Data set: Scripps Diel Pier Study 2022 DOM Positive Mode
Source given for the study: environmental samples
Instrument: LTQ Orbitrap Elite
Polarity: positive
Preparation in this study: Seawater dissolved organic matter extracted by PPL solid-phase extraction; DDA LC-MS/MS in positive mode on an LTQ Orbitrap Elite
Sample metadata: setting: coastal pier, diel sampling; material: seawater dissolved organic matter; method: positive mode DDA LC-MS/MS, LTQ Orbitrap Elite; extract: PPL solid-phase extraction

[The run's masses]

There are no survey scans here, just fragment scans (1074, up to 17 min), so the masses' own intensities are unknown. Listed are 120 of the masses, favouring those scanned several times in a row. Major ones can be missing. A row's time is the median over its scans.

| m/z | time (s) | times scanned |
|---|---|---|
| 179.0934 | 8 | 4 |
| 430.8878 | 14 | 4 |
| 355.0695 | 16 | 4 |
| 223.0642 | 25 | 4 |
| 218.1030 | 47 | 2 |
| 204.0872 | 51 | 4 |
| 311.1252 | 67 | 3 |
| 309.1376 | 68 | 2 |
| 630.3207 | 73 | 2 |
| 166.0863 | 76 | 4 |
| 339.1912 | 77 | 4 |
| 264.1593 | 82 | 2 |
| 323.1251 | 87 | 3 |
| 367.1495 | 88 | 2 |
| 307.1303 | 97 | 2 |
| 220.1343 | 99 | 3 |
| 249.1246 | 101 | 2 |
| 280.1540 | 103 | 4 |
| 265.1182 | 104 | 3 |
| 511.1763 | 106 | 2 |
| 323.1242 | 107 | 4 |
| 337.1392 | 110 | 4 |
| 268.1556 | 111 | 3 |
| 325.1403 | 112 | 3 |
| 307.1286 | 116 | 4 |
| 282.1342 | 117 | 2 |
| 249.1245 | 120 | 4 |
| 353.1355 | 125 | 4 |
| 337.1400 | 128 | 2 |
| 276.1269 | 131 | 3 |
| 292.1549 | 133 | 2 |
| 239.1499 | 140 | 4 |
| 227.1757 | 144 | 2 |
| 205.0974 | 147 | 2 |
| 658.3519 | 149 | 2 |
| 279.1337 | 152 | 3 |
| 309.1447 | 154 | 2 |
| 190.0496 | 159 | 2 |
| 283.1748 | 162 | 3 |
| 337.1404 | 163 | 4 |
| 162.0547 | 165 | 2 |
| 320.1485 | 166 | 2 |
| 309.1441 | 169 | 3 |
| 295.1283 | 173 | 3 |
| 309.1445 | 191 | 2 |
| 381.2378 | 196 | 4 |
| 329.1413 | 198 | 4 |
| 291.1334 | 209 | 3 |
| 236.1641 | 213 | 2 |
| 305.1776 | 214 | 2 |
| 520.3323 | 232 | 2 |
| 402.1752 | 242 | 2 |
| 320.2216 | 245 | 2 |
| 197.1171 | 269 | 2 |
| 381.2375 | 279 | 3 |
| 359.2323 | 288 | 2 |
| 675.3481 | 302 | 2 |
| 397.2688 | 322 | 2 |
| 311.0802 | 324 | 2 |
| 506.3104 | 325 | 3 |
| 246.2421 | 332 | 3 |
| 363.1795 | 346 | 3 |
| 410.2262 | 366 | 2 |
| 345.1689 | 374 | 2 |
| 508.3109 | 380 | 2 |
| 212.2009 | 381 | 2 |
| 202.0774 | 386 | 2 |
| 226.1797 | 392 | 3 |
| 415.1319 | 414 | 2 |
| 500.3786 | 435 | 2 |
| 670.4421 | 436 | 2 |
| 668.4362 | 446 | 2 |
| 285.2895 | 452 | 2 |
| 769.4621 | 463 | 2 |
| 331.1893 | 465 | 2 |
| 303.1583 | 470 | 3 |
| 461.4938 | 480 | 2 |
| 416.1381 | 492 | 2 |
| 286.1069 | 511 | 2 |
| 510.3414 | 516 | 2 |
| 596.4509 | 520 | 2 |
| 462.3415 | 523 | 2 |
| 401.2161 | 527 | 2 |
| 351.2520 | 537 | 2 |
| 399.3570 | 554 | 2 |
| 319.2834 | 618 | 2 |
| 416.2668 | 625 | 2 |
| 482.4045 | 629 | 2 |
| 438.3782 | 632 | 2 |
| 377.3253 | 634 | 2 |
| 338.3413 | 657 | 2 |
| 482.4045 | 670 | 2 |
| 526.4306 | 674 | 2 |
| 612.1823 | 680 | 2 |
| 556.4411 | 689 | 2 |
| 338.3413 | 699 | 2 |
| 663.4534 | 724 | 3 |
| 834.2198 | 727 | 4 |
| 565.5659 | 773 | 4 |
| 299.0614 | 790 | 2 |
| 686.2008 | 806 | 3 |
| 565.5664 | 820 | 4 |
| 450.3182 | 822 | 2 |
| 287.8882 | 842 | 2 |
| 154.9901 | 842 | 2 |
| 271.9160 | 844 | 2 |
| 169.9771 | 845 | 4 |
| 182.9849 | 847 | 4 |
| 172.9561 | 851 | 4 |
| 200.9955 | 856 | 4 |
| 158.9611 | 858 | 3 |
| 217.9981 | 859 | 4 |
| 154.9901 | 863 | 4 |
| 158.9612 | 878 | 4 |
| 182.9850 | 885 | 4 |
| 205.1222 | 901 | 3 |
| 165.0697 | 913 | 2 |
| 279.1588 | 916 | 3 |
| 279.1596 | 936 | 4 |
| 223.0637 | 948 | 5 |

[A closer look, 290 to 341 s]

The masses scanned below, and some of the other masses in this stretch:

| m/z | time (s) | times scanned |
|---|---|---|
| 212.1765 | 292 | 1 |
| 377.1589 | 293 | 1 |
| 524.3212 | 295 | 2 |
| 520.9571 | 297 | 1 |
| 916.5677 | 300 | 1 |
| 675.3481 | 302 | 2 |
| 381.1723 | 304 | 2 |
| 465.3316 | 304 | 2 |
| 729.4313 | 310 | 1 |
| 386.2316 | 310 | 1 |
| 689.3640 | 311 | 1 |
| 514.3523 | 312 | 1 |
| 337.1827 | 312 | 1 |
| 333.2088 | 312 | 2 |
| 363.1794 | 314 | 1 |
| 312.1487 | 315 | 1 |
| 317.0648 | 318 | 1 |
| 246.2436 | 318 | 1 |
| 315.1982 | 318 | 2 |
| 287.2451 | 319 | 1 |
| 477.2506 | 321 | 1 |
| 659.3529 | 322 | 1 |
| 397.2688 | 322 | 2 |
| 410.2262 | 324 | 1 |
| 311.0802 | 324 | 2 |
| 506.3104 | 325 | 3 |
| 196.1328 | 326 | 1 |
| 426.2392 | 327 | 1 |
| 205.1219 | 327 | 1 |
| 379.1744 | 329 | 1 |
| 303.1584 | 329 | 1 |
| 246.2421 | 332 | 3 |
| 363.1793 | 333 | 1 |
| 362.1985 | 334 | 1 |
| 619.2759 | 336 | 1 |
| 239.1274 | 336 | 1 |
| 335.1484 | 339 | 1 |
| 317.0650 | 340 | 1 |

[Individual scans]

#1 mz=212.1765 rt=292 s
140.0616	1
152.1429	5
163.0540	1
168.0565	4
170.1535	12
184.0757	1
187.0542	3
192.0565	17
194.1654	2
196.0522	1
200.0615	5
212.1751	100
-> Best ion formula, uncertain: C11H22N3O+.

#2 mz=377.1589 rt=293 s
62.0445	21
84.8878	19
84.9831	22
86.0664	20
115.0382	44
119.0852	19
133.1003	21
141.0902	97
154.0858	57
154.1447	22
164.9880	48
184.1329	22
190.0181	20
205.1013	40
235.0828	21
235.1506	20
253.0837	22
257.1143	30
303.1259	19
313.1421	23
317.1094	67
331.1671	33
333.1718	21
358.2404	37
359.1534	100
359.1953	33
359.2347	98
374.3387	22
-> Losses from the precursor: CH2O2 + H2O to 313.1421. Small ions: 154.0858 C8H12NO2+, 133.1003 C10H13+, 119.0852 C9H11+, 115.0382 C5H7O3+. No confident formula. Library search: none.

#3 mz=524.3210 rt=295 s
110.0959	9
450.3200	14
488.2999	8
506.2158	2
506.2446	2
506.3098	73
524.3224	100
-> Best ion formula, uncertain: C28H46NO8+. Estimated probability 0.85. Likely class: Steroids and steroid derivatives.
Annotated peaks: m/z 110.0959 C7H12N+ | m/z 450.3200 C26H44NO5+ loss of C2H2O3 | m/z 488.2999 C28H42NO6+ loss of 2 H2O | m/z 506.3098 C28H44NO7+ loss of H2O | m/z 524.3224 precursor

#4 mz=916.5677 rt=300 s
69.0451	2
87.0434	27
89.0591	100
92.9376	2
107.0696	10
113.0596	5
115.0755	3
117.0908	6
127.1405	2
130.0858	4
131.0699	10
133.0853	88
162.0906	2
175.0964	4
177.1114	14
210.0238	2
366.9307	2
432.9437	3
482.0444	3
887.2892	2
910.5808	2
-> Likely OCCOCCOCCOCCOCCOCCOCCOCCOCCOCCOCCOCCOCCOCCOCCOCCOCCOCCOCCOCCO (C40H82O21, [M+NH4]+). Estimated probability 0.77. Likely class: Organooxygen compounds.
Annotated peaks: m/z 87.0434 C4H7O2+ | m/z 89.0591 C4H9O2+ (piece *CCOCCO) | m/z 107.0696 C4H11O3+ (piece *OCCOCCO) | m/z 113.0596 C6H9O2+ | m/z 117.0908 C6H13O2+ | m/z 131.0699 C6H11O3+ | m/z 133.0853 C6H13O3+ (piece *CCOCCOCCO) | m/z 175.0964 C8H15O4+ | m/z 177.1114 C8H17O4+ (piece *CCOCCOCCOCCO)
Possible structures for C40H82O21 [M+NH4]+ (probability): 0.77 OCCOCCOCCOCCOCCOCCOCCOCCOCCOCCOCCOCCOCCOCCOCCOCCOCCOCCOCCOCCO | 0.23 other

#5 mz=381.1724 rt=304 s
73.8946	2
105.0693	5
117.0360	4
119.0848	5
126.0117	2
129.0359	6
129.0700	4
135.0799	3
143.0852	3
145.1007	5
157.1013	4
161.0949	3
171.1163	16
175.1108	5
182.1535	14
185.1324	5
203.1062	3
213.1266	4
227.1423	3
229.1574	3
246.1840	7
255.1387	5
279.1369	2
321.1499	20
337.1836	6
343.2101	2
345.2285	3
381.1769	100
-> Losses from the precursor: C2H4O2 to 321.1499. Small ions: 171.1163 C13H15+, 145.1007 C11H13+, 143.0852 C11H11+, 135.0799 C9H11O+, 129.0700 C10H9+, 119.0848 C9H11+, 105.0693 C8H9+. No confident formula. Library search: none.

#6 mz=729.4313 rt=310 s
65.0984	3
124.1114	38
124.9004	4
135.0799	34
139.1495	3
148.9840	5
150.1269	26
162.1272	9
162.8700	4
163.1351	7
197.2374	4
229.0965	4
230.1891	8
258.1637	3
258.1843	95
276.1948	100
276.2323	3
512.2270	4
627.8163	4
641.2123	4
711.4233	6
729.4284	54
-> Small ions: 162.1272 C11H16N+, 150.1269 C10H16N+, 135.0799 C9H11O+, 124.1114 C8H14N+. Candidate ion formulas, none certain: C40H61N2O10+, score 0.42. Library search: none.

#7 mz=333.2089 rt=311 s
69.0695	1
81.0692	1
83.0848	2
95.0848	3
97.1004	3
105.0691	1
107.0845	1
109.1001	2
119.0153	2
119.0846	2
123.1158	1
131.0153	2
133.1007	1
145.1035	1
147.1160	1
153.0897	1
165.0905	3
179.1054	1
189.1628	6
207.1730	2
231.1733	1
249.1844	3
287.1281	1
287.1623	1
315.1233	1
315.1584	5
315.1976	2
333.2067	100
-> Losses from the precursor: H2O to 315.1976. Small ions: 147.1160 C11H15+, 133.1007 C10H13+, 123.1158 C9H15+, 119.0846 C9H11+, 109.1001 C8H13+, 107.0845 C8H11+, 105.0691 C8H9+, 97.1004 C7H13+, 95.0848 C7H11+, 83.0848 C6H11+, 81.0692 C6H9+, 69.0695 C5H9+. No confident formula. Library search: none.

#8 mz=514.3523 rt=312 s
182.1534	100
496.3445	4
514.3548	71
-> Candidate ion formulas, none certain: C31H48NO5+, score 0.87. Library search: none.

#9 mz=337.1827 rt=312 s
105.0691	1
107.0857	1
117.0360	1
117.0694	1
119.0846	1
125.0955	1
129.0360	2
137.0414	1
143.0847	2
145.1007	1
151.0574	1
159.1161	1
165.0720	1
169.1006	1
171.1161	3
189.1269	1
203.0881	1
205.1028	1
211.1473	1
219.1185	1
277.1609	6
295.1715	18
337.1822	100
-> Best ion formula, uncertain: C19H29O3S+. Estimated probability 0.82.
Annotated peaks: m/z 105.0691 C8H9+ | m/z 107.0857 C8H11+ | m/z 125.0955 C8H13O+ | m/z 129.0360 C6H9OS+ | m/z 137.0414 C8H9S+ | m/z 143.0847 C11H11+ | m/z 145.1007 C11H13+ | m/z 151.0574 C9H11S+ | m/z 171.1161 C13H15+ | m/z 277.1609 C17H25OS+ loss of C2H4O2 | m/z 295.1715 C17H27O2S+ loss of C2H2O | m/z 337.1822 precursor

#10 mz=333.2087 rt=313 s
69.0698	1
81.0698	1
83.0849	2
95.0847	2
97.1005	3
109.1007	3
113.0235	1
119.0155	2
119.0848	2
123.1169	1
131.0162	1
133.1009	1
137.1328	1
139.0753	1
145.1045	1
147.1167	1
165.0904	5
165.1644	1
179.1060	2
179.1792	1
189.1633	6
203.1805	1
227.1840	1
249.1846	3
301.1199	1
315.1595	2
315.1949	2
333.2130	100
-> Candidate ion formulas, none certain: C17H33O4S+, score 0.89. Top candidate: [M+H]+ of C17H32O4S. Under C17H33O4S+: fragment formulas: 249.1846 C16H25O2+, 189.1633 C14H21+, 179.1792 C13H23+, 179.1060 C11H15O2+, 165.0904 C10H13O2+, 147.1167 C11H15+, 145.1045 C8H17S+, 139.0753 C8H11O2+, 133.1009 C10H13+, 131.0162 C5H7O2S+, 123.1169 C9H15+, 119.0848 C9H11+, 119.0155 C4H7O2S+, 113.0235 C5H5O3+, 109.1007 C8H13+, 97.1005 C7H13+, 95.0847 C7H11+, 83.0849 C6H11+, 81.0698 C6H9+, 69.0698 C5H9+. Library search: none.

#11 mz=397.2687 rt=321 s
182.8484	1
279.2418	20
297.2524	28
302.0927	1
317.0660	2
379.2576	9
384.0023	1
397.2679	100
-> Best ion formula, uncertain: C21H37N2O5+. Estimated probability 0.57.
Annotated peaks: m/z 279.2418 C17H31N2O+ | m/z 297.2524 C17H33N2O2+ | m/z 379.2576 C21H35N2O4+ loss of H2O | m/z 397.2679 precursor

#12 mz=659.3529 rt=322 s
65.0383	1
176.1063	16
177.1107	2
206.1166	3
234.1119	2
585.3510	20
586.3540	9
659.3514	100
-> Losses from the precursor: C2H2O3 to 585.3510. Candidate ion formulas, none certain: C36H55N2O5S2+, score 0.09. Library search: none.

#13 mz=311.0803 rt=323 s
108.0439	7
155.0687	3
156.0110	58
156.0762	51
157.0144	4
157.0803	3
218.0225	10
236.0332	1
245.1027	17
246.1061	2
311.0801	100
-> Putatively Sulfadimethoxine (C12H14N4O4S, [M+H]+): COc1cc(NS(=O)(=O)c2ccc(N)cc2)nc(OC)n1. Belongs to Benzenoids > Benzene and substituted derivatives.
Annotated peaks: m/z 108.0439 C6H6NO+ | m/z 155.0687 C8H11O3+ | m/z 156.0110 C6H6NO2S+ (piece *S(=O)(=O)c1ccc(N)cc1) | m/z 156.0762 C6H10N3O2+ (piece *Nc1cc(OC)nc(OC)n1) | m/z 218.0225 C6H8N3O4S+ (piece *S(=O)(=O)Nc1cc(OC)nc(OC)n1) | m/z 245.1027 C12H13N4O2+ loss of H2O2S | m/z 311.0801 precursor

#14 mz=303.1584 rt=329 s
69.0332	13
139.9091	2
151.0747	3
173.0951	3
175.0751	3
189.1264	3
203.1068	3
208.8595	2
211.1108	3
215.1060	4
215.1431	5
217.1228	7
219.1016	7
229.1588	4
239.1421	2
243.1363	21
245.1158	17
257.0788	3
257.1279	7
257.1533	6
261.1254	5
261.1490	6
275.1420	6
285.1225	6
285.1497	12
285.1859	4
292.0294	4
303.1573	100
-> Ion formula C18H23O4+; adduct and structure open. A better scan would help confirm this. Estimated probability 0.94.
Annotated peaks: m/z 69.0332 C4H5O+ | m/z 151.0747 C9H11O2+ | m/z 173.0951 C12H13O+ | m/z 175.0751 C11H11O2+ | m/z 189.1264 C13H17O+ | m/z 211.1108 C15H15O+ loss of C3H8O3 | m/z 215.1060 C14H15O2+ loss of C4H8O2 | m/z 219.1016 C13H15O3+ loss of C5H8O | m/z 239.1421 C17H19O+ loss of CH2O2 + H2O | m/z 243.1363 C16H19O2+ loss of C2H4O2 | m/z 245.1158 C15H17O3+ loss of C3H6O | m/z 257.1533 C17H21O2+ loss of CH2O2 | m/z 303.1573 precursor

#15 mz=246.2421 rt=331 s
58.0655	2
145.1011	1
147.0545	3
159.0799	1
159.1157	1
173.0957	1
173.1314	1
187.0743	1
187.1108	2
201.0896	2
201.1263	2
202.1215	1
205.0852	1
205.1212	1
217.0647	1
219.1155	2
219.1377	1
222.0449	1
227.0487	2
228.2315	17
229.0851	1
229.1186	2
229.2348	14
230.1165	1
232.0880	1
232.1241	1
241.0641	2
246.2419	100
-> Ion formula C14H32NO2+; adduct and structure open.

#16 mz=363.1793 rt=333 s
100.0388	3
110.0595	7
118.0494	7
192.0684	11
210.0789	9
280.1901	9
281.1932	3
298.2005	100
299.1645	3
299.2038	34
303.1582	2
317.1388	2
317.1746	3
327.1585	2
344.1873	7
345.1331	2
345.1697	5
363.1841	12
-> Likely formula C20H26O6 ([M+H]+, ion C20H27O6+). Some main peaks are unassigned, so the spectrum may be mixed.

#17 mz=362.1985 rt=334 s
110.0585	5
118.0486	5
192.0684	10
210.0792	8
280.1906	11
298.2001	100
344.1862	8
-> Candidate ion formulas, none certain: C17H32NO5S+, score 0.52. Top candidate: [M+H]+ of C17H31NO5S. Under C17H32NO5S+: fragments: 344.1862 C17H30NO4S+, 298.2001 C16H28NO4+, 280.1906 C16H26NO3+, 210.0792 C7H16NO4S+, 192.0684 C7H14NO3S+, 118.0486 C4H8NO3+. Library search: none.

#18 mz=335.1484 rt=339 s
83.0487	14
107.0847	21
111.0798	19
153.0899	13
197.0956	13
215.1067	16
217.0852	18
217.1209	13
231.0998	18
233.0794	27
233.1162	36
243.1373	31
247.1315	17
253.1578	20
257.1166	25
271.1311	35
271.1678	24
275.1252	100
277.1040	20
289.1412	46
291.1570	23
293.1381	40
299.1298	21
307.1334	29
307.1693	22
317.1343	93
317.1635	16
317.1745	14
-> Losses from the precursor: C2H2O to 293.1381, CO2 to 291.1570, CH2O2 to 289.1412, CH2O2 + H2O to 271.1311. Small ions: 107.0847 C8H11+, 83.0487 C5H7O+. No confident formula. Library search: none.

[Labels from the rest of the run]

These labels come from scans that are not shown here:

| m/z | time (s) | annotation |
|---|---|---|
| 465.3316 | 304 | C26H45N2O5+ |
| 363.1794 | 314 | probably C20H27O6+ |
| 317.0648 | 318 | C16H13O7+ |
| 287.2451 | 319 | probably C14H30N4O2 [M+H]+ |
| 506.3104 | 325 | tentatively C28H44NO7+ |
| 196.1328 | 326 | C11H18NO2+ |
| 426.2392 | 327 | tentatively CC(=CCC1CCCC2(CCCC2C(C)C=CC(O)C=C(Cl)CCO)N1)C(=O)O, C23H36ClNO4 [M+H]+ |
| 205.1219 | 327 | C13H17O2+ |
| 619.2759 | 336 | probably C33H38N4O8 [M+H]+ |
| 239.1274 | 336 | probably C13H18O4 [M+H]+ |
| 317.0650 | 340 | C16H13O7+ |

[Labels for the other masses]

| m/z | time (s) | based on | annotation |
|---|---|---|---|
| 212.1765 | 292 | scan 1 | tentatively C11H22N3O+ |
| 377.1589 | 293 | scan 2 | unassigned |
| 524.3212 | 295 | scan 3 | tentatively C28H46NO8+ |
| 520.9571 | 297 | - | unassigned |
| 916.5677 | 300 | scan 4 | likely OCCOCCOCCOCCOCCOCCOCCOCCOCCOCCOCCOCCOCCOCCOCCOCCOCCOCCOCCOCCO, C40H82O21 [M+NH4]+, usually a lab contaminant |
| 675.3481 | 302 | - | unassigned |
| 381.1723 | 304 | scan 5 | unassigned |
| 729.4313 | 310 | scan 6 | unassigned |
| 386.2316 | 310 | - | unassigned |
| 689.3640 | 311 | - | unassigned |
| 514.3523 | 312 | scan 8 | unassigned |
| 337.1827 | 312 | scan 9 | tentatively C19H29O3S+ |
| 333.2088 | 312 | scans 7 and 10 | unassigned |
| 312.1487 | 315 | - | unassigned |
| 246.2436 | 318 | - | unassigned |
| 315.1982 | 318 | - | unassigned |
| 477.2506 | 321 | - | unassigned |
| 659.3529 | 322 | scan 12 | unassigned |
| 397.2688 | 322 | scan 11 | tentatively C21H37N2O5+ |
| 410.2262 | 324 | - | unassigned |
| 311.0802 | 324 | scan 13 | putatively Sulfadimethoxine, C12H14N4O4S [M+H]+, often an added standard |
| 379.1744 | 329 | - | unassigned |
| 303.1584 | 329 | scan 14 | probably C18H23O4+ |
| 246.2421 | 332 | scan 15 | probably C14H32NO2+ |
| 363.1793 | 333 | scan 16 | probably C20H26O6 [M+H]+ (the spectrum may be mixed) |
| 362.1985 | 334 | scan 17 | unassigned |
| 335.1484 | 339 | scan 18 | unassigned |